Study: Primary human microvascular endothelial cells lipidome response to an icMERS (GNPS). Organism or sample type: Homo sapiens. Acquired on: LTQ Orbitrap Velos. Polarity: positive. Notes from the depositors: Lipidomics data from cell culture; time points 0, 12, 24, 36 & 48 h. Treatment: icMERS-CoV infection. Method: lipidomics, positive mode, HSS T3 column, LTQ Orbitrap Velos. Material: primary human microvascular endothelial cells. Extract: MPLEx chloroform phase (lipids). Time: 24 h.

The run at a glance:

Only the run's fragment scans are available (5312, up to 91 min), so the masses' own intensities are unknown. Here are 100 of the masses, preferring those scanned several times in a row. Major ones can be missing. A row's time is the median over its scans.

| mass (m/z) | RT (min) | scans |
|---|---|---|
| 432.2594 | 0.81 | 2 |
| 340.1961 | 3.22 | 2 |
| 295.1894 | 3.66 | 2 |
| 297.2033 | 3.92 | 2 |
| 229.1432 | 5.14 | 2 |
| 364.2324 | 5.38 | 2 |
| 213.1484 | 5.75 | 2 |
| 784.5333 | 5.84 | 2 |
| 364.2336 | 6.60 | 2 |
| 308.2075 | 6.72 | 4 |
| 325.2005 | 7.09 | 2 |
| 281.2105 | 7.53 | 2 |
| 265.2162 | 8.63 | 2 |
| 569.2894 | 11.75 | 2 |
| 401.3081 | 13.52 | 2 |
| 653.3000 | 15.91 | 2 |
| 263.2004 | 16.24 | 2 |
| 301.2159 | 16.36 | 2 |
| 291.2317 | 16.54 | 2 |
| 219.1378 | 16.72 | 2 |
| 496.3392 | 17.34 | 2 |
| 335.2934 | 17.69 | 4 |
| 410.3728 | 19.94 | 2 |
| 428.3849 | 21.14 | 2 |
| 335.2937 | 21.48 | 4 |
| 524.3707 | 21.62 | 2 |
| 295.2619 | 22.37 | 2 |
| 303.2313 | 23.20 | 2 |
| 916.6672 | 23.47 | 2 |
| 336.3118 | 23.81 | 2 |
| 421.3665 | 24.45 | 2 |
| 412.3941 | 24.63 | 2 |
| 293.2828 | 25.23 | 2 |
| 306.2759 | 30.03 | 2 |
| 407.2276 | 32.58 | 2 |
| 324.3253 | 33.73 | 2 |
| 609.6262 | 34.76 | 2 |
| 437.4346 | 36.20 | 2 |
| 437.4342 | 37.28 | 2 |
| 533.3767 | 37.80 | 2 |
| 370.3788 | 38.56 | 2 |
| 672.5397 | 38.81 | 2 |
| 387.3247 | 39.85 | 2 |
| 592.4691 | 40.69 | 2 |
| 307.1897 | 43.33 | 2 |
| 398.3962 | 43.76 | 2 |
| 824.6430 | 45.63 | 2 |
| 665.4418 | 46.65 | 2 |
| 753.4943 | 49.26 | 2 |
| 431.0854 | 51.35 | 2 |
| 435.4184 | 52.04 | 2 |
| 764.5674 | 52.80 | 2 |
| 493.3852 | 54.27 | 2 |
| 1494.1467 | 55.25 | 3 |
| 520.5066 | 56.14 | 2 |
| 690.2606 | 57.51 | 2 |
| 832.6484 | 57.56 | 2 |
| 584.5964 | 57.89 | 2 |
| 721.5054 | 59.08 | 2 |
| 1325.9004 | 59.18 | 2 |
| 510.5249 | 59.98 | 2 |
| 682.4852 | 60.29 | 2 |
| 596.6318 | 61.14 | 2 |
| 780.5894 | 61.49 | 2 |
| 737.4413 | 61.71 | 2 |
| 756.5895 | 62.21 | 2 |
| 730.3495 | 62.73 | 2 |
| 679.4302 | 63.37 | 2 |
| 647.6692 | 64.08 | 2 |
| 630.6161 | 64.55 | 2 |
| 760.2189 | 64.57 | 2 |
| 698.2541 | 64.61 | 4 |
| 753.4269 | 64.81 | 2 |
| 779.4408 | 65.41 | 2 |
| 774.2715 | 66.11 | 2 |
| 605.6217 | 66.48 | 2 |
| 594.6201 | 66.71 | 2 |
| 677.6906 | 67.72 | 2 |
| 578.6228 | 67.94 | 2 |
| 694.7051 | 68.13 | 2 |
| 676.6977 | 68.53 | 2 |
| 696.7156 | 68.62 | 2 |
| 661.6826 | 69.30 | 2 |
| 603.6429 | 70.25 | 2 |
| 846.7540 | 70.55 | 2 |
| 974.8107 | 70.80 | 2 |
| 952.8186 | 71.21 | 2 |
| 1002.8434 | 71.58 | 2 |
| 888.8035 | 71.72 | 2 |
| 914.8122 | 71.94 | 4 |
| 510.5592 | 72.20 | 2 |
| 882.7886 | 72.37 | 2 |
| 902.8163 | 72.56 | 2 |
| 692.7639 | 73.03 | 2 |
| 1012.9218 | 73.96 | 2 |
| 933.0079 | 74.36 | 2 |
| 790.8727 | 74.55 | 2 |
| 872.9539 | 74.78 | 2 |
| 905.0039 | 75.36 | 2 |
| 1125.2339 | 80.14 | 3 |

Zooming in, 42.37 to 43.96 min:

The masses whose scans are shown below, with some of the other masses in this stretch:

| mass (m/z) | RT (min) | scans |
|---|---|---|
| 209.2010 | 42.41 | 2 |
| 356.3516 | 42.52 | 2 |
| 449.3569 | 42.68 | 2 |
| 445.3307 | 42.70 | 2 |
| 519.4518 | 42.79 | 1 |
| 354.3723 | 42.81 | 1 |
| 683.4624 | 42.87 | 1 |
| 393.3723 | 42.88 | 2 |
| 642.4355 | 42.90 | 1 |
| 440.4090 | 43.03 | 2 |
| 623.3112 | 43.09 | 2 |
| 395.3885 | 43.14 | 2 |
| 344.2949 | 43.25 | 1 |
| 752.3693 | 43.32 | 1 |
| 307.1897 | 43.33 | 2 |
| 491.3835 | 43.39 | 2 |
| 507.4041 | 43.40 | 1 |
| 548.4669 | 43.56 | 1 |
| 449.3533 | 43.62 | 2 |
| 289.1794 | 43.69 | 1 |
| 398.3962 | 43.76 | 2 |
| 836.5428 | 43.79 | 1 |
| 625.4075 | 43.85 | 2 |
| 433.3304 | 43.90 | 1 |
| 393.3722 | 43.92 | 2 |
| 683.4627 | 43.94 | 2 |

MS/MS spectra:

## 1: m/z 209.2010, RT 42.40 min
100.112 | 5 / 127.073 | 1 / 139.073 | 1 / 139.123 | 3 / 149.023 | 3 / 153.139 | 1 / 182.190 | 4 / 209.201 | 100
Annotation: Likely formula C13H24N2 ([M+H]+, ion C13H25N2+).
Peak assignments: 100.112: C6H14N+; 139.123: C8H15N2+ loss of C5H10; 153.139: C9H17N2+ loss of C4H8; 182.190: C12H24N+ loss of HCN; 209.201: C13H25N2+ (precursor)

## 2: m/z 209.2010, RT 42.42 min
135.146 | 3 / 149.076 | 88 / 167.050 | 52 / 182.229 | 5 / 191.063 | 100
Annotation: Ion formula C13H25N2+; adduct and structure open. A better scan would help confirm this. Some main peaks are unassigned, so the spectrum may be mixed.

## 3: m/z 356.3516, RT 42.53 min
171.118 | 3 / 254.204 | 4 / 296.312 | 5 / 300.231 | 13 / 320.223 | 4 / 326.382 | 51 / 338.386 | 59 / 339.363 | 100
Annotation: Tentative composition C22H46NO2+.

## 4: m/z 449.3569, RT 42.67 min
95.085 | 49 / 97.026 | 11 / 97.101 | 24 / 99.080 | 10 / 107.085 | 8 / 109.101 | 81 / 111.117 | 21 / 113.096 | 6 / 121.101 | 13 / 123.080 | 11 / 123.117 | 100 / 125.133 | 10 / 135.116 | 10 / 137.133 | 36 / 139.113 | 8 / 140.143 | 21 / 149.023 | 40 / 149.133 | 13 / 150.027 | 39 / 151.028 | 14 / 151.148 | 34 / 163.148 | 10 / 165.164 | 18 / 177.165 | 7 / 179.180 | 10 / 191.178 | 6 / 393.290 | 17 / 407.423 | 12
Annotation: Small ions: 165.164 C12H21+, 163.148 C12H19+, 151.148 C11H19+, 149.133 C11H17+, 140.143 C9H18N+, 137.133 C10H17+, 135.116 C10H15+, 125.133 C9H17+, 123.117 C9H15+, 123.080 C8H11O+, 121.101 C9H13+, 111.117 C8H15+, 109.101 C8H13+, 107.085 C8H11+, 97.101 C7H13+, 95.085 C7H11+. Tentative formulas, best first: C23H49N2O6+ 0.11.

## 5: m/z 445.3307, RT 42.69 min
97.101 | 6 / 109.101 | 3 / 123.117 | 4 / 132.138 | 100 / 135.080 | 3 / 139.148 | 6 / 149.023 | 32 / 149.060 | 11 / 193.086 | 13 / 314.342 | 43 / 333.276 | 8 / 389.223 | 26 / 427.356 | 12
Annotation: Small ions: 139.148 C10H19+, 132.138 C7H18NO+, 97.101 C7H13+.

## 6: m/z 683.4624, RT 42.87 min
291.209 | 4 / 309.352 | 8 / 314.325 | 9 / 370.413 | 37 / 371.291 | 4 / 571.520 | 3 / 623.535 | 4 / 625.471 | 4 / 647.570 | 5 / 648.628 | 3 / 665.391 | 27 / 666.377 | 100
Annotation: Ion formula C40H63N2O7+; adduct and structure open. This ion alone may not settle the call. Some main peaks are unassigned, so the spectrum may be mixed.

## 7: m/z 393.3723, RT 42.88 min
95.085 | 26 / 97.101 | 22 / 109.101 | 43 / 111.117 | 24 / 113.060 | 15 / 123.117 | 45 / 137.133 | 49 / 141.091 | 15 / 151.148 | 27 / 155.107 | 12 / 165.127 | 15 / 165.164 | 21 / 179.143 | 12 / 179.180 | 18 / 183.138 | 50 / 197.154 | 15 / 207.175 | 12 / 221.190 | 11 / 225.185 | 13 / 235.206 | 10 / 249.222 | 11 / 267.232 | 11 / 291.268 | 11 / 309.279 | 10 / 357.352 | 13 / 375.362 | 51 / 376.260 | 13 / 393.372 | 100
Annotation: Tentative composition C26H49O2+.
Peak assignments: 95.085: C7H11+; 97.101: C7H13+; 109.101: C8H13+; 111.117: C8H15+; 113.060: C6H9O2+; 123.117: C9H15+; 137.133: C10H17+; 141.091: C8H13O2+; 151.148: C11H19+; 155.107: C9H15O2+; 165.127: C11H17O+; 165.164: C12H21+; 179.143: C12H19O+; 179.180: C13H23+; 183.138: C11H19O2+; 197.154: C12H21O2+; 207.175: C14H23O+; 221.190: C15H25O+; 225.185: C14H25O2+; 235.206: C16H27O+; 249.222: C17H29O+; 267.232: C17H31O2+; 291.268: C20H35O+; 309.279: C20H37O2+ loss of C6H12; 357.352: C26H45+ loss of 2 H2O; 375.362: C26H47O+ loss of H2O; 393.372: C26H49O2+ (precursor)

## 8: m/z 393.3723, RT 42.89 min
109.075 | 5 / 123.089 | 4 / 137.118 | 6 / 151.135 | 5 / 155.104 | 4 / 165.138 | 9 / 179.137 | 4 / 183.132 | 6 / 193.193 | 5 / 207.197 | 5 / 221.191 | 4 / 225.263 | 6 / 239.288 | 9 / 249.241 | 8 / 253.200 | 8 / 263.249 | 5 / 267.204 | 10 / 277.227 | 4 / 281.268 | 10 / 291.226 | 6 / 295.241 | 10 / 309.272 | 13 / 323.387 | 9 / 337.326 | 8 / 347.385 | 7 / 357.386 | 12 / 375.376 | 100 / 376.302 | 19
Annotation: Tentative composition C26H49O2+. A better scan would help confirm this. Some main peaks are unassigned, so the spectrum may be mixed.

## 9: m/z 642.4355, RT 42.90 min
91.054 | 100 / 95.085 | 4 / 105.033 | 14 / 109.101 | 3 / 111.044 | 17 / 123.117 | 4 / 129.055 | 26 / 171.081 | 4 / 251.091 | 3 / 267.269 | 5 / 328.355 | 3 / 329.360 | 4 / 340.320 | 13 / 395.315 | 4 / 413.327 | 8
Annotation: Likely formula C38H56O7 ([M+NH4]+, ion C38H60NO7+).
Peak assignments: 91.054: C7H7+; 95.085: C7H11+; 105.033: C7H5O+; 111.044: C6H7O2+; 129.055: C6H9O3+; 267.269: C18H35O+; 340.320: C21H42NO2+; 395.315: C24H43O4+; 413.327: C24H45O5+
Chance of each structure for C38H56O7 [M+NH4]+: CCCCCCCCCCCCCCCCCC(=O)OCC(O)C1OC(c2ccccc2)OC2COC(c3ccccc3)OC21 (0.12); CC(C)CCCCCCCCCCCCCCC(=O)OCC(O)C1OC(c2ccccc2)OC2COC(c3ccccc3)OC21 (0.04); something else (0.84)

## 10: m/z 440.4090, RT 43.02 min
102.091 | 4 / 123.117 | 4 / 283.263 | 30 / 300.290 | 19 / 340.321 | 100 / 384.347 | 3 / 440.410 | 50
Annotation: Likely formula C27H53NO3 ([M+H]+, ion C27H54NO3+).
Peak assignments: 123.117: C9H15+; 283.263: C18H35O2+; 300.290: C18H38NO2+; 340.321: C21H42NO2+; 440.410: C27H54NO3+ (precursor)
Chance of each structure for C27H53NO3 [M+H]+: CCCCCCCCCCCCCCCC(=O)OCCN1C(C)(C)CC(O)CC1(C)C (in silico) (0.20); something else (0.80)

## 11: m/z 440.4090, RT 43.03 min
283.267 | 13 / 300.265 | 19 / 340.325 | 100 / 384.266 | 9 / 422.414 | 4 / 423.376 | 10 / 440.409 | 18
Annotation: Ion formula C27H54NO3+; adduct and structure open. A better scan would help confirm this. Some main peaks are unassigned, so the spectrum may be mixed.

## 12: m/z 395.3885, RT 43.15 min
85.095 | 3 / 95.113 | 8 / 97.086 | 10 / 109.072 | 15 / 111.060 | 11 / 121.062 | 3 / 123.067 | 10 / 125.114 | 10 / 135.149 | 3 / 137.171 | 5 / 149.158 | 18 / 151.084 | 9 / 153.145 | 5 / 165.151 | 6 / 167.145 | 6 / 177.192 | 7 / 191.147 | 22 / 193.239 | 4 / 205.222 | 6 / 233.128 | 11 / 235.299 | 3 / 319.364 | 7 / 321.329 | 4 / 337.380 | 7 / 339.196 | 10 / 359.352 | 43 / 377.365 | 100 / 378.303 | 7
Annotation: Ion formula C26H51O2+; adduct and structure open. A better scan would help confirm this. Some main peaks are unassigned, so the spectrum may be mixed.

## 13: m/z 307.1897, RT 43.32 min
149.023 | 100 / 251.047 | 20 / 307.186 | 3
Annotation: Likely formula C18H26O4 ([M+H]+, ion C18H27O4+).
Peak assignments: 149.023: C8H5O3+

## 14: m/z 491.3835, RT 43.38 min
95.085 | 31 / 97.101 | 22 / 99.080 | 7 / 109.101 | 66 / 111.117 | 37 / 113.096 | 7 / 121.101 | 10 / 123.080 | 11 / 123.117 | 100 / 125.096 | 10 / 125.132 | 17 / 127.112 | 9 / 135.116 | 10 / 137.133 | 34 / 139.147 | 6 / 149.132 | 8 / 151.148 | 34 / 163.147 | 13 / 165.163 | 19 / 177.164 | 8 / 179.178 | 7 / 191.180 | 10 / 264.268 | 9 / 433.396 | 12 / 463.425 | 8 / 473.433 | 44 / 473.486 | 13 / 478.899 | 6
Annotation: Small ions: 165.163 C12H21+, 151.148 C11H19+, 149.132 C11H17+, 137.133 C10H17+, 135.116 C10H15+, 127.112 C8H15O+, 125.132 C9H17+, 125.096 C8H13O+, 123.117 C9H15+, 123.080 C8H11O+, 121.101 C9H13+, 113.096 C7H13O+, 111.117 C8H15+, 109.101 C8H13+, 97.101 C7H13+, 95.085 C7H11+.

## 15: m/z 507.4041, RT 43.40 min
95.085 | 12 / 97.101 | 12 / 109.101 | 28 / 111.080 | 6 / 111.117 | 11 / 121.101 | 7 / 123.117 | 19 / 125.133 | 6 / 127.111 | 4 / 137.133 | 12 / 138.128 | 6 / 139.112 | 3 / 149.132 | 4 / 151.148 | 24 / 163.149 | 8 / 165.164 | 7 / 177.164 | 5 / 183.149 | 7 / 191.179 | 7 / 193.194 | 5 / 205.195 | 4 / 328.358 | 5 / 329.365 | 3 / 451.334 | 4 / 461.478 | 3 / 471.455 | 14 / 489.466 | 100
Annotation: Small ions: 165.164 C12H21+, 163.149 C12H19+, 151.148 C11H19+, 138.128 C9H16N+, 137.133 C10H17+, 125.133 C9H17+, 123.117 C9H15+, 121.101 C9H13+, 111.117 C8H15+, 111.080 C7H11O+, 109.101 C8H13+, 97.101 C7H13+, 95.085 C7H11+.

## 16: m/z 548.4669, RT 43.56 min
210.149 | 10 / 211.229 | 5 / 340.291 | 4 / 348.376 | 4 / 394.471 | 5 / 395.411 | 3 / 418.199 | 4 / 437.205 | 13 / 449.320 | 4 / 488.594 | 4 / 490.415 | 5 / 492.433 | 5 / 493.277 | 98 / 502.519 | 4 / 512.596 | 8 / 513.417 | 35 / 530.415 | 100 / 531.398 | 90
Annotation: Tentative composition C34H62NO4+. A better scan would help confirm this. Some main peaks are unassigned, so the spectrum may be mixed.

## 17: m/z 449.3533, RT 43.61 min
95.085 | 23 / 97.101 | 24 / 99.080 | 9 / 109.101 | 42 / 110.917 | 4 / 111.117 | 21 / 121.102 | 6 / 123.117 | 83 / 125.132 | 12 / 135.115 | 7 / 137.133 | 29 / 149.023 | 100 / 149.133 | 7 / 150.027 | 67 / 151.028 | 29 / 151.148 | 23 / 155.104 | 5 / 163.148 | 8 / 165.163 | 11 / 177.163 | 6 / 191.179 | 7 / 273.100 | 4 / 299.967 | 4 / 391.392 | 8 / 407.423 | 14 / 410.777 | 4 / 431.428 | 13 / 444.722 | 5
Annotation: Small ions: 165.163 C12H21+, 163.148 C12H19+, 151.148 C11H19+, 149.133 C11H17+, 137.133 C10H17+, 125.132 C9H17+, 123.117 C9H15+, 121.102 C9H13+, 111.117 C8H15+, 109.101 C8H13+, 99.080 C6H11O+, 97.101 C7H13+, 95.085 C7H11+.

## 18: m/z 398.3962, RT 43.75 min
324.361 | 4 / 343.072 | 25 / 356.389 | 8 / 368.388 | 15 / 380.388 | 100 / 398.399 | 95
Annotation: Tentative composition C25H52NO2+.
Peak assignments: 356.389: C23H50NO+ loss of C2H2O; 368.388: C24H50NO+ loss of CH2O; 380.388: C25H50NO+ loss of H2O; 398.399: C25H52NO2+ (precursor)

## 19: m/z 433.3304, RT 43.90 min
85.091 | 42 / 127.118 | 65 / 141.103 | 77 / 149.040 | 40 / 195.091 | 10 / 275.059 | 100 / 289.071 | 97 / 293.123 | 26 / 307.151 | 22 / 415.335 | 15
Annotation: Tentative composition C27H45O4+. A better scan would help confirm this. Some main peaks are unassigned, so the spectrum may be mixed.

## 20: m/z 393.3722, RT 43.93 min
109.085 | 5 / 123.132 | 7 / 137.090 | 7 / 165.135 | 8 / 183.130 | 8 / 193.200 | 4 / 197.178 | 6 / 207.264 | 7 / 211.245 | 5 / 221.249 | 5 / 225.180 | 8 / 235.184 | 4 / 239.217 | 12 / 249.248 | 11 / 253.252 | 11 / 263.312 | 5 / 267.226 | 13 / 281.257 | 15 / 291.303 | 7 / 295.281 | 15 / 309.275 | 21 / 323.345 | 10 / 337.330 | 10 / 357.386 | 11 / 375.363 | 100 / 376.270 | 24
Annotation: A weak lead: FA 26:2, C26H48O2, [M+H]+. Some main peaks are unassigned, so the spectrum may be mixed.

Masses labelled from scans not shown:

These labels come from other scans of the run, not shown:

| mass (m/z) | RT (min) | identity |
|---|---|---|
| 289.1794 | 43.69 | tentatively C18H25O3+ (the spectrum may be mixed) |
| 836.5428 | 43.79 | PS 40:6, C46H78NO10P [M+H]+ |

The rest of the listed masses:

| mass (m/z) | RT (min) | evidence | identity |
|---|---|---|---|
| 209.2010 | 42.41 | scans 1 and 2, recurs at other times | probably C13H24N2 [M+H]+ (perhaps background, or a peak's tail) |
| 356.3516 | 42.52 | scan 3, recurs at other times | tentatively C22H46NO2+ (perhaps background, or a peak's tail) |
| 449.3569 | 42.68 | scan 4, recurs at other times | unassigned (perhaps background, or a peak's tail) |
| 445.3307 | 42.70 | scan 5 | unassigned |
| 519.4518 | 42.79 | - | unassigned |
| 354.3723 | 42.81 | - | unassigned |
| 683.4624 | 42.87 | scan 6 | probably C40H63N2O7+ (the spectrum may be mixed) |
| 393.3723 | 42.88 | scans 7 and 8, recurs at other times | tentatively C26H49O2+ (perhaps background, or a peak's tail) |
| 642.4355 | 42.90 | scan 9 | probably C38H56O7 [M+NH4]+ |
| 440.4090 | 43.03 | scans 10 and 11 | probably C27H53NO3 [M+H]+ |
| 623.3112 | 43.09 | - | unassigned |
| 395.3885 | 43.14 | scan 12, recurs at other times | probably C26H51O2+ (the spectrum may be mixed) (perhaps background, or a peak's tail) |
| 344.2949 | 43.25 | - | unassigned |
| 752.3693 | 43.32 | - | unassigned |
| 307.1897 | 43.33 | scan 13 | probably C18H26O4 [M+H]+ |
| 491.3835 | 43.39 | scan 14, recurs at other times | unassigned (perhaps background, or a peak's tail) |
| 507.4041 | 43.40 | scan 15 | unassigned |
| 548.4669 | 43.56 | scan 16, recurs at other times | tentatively C34H62NO4+ (the spectrum may be mixed) (perhaps background, or a peak's tail) |
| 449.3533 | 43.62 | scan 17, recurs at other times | unassigned (perhaps background, or a peak's tail) |
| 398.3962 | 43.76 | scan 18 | tentatively C25H52NO2+ |
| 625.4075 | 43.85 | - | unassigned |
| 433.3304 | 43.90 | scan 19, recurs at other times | tentatively C27H45O4+ (the spectrum may be mixed) (perhaps background, or a peak's tail) |
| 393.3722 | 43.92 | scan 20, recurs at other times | tentatively FA 26:2, C26H48O2 [M+H]+ (the spectrum may be mixed) (perhaps background, or a peak's tail) |
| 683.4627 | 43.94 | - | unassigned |